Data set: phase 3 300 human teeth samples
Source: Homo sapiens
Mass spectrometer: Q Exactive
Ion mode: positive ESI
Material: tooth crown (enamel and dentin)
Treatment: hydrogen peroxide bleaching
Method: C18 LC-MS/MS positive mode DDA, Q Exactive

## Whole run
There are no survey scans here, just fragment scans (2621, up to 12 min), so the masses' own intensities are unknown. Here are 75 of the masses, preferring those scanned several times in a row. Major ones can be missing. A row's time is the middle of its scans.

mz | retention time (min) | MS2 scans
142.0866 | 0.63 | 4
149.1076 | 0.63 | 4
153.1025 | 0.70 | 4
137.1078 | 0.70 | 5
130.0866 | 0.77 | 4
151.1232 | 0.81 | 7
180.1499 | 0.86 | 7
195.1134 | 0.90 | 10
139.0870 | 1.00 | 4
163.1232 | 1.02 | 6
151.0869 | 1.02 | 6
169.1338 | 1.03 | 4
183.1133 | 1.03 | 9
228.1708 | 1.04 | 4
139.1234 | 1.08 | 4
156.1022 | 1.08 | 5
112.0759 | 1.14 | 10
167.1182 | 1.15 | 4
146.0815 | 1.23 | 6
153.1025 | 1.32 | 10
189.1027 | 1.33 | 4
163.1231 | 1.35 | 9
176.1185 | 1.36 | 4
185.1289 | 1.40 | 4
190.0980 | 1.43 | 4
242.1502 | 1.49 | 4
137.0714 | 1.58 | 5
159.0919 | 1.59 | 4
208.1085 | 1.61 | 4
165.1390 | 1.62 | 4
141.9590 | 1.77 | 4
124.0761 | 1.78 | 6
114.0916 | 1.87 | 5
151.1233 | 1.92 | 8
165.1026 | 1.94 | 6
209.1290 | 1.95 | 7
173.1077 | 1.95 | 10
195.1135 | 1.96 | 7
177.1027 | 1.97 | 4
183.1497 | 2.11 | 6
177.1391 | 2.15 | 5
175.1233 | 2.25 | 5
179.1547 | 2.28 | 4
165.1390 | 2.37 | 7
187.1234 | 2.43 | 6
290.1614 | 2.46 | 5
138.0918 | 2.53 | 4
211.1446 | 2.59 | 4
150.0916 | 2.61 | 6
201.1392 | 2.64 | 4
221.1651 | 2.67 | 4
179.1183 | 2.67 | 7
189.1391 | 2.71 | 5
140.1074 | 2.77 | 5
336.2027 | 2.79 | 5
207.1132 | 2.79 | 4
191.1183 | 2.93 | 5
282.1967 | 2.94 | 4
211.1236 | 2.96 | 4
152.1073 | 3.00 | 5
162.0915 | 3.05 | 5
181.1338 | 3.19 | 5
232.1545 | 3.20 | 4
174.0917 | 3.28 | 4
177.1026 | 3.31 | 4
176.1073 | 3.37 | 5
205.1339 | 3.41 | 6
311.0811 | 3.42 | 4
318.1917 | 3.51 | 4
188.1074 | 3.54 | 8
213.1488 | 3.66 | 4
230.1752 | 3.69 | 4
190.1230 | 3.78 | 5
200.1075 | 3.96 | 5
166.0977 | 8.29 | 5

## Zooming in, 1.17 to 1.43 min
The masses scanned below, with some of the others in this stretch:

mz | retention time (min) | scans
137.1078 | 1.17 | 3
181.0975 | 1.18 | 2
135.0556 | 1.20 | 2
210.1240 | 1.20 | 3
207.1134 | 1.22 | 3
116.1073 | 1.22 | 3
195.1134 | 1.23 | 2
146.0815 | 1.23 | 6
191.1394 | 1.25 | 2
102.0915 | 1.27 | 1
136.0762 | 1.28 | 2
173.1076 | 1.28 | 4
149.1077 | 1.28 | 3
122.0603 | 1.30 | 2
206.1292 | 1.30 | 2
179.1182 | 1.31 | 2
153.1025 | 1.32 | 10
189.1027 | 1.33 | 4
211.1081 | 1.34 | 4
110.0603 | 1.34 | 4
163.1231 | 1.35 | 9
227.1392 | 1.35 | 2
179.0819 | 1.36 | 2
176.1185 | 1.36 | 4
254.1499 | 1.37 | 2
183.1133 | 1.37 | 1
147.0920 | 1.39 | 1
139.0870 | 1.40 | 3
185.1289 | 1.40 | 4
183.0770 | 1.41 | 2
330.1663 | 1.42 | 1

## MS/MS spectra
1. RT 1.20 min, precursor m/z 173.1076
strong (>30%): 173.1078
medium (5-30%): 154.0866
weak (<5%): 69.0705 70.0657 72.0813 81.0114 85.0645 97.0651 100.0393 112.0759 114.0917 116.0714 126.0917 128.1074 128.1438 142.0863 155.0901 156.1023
No annotation.

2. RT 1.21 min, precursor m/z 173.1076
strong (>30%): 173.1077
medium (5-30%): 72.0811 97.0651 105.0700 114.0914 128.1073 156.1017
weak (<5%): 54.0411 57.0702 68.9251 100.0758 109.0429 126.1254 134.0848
By mass alone: 105.0700 C8H9+, 57.0702 C4H9+.

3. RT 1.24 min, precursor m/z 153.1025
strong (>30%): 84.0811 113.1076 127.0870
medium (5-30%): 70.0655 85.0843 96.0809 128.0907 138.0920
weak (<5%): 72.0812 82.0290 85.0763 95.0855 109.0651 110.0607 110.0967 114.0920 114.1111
Peaks explained: 127.0870 C6H11N2O+, 84.0811 C5H10N+. Best ion formula, uncertain: C8H13N2O+. Confidence 0.71.

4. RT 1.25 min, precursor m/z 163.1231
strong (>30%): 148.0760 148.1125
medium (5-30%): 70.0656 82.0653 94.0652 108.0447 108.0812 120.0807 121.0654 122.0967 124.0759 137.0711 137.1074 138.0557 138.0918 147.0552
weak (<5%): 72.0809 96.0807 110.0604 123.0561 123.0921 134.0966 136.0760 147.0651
Best ion formula, uncertain: C10H15N2+.

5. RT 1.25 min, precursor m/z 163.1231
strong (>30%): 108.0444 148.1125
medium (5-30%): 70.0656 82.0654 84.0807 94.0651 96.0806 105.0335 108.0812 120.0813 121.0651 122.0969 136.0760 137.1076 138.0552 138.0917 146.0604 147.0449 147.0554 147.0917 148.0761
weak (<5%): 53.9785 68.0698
Best ion formula, uncertain: C10H15N2+.

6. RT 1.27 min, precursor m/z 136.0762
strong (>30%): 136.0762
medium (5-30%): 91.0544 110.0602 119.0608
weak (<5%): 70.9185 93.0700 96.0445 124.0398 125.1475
Peaks explained: 110.0602 C6H8NO+, 96.0445 C5H6NO+, 91.0544 C7H7+. Ion formula C8H10NO+; adduct and structure open.

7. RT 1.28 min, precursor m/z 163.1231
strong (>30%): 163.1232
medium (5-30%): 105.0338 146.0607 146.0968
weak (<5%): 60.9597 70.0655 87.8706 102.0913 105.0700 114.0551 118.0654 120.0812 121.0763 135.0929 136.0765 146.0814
Best ion formula, uncertain: C10H15N2+. A better scan would help confirm this.

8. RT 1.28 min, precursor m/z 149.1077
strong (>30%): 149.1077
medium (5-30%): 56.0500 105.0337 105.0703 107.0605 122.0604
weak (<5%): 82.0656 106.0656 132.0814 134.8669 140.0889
Fragments: 132.0814 C9H10N+, 107.0605 C6H7N2+, 106.0656 C7H8N+, 105.0703 C8H9+, 82.0656 C5H8N+, 56.0500 C3H6N+. Best ion formula, uncertain: C9H13N2+. Confidence 0.67.

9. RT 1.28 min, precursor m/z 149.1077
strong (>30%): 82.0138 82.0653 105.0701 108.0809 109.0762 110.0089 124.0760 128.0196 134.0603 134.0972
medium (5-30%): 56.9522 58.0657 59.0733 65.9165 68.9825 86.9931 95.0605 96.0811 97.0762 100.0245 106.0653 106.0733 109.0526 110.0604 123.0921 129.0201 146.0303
Best ion formula, uncertain: C9H13N2+. A better scan would help confirm this. Much of the strong signal is not assigned to this ion.

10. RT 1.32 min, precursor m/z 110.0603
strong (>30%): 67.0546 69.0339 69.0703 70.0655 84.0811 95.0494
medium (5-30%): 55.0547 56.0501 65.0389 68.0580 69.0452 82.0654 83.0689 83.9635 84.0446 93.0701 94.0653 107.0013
Peaks explained: 82.0654 C5H8N+, 69.0339 C4H5O+, 67.0546 C5H7+. Ion formula C6H8NO+; adduct and structure open.

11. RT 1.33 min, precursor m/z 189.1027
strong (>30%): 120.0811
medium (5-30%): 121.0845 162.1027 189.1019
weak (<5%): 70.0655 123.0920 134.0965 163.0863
Ion formula C11H13N2O+; adduct and structure open. A better scan would help confirm this. Confidence 0.98.

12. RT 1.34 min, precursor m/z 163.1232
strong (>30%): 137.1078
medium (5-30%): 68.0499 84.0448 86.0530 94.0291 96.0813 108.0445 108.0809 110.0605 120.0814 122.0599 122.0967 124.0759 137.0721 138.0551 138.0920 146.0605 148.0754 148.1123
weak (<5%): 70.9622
Ion formula C10H15N2+; adduct and structure open. Confidence 0.96.

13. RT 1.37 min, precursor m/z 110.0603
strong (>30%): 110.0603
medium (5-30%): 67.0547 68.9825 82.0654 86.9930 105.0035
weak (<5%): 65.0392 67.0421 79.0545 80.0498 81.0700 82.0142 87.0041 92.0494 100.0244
Assigned product ions: 82.0654 C5H8N+, 67.0547 C5H7+. Ion formula C6H8NO+; adduct and structure open. Confidence 1.00.

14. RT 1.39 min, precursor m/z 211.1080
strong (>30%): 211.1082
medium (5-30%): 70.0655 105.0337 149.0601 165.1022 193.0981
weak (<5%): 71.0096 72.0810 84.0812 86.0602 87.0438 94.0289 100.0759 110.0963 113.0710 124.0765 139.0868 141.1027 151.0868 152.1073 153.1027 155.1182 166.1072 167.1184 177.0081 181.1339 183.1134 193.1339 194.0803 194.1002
Ion formula C10H15N2O3+; adduct and structure open. Confidence 1.00.

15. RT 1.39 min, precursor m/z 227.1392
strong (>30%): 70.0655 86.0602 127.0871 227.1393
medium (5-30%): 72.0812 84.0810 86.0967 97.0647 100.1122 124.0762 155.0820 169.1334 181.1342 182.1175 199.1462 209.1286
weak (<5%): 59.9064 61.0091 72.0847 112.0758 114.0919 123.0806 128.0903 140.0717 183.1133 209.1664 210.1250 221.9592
Ion C11H19N2O3+, likely [M+H]+ of C11H18N2O3; structure open. Confidence 0.91.

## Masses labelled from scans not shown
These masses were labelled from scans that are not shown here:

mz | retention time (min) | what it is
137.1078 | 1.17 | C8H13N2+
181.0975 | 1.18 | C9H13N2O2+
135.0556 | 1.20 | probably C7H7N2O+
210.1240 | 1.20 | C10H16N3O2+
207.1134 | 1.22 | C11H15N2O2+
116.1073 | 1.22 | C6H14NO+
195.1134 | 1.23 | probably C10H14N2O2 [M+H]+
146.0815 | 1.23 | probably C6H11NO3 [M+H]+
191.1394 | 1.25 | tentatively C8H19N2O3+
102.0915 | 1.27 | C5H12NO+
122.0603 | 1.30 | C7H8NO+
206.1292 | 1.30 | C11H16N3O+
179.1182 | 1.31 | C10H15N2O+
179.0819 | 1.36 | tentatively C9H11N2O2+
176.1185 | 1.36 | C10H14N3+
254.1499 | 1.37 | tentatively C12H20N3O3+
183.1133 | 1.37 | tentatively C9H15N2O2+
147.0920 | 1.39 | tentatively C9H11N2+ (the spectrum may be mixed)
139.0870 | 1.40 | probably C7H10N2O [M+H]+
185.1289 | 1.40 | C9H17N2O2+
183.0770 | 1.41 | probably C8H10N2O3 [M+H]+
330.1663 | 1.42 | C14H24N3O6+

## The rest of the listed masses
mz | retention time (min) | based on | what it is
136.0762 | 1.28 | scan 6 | probably C8H10NO+
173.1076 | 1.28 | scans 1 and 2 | unlabelled
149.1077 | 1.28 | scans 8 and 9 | tentatively C9H13N2+
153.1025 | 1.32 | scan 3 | tentatively C8H13N2O+
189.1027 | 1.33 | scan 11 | probably C11H13N2O+
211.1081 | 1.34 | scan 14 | C10H15N2O3+
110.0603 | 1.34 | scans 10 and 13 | probably C6H8NO+
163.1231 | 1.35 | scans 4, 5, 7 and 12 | tentatively C10H15N2+
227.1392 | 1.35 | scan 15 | probably C11H18N2O3 [M+H]+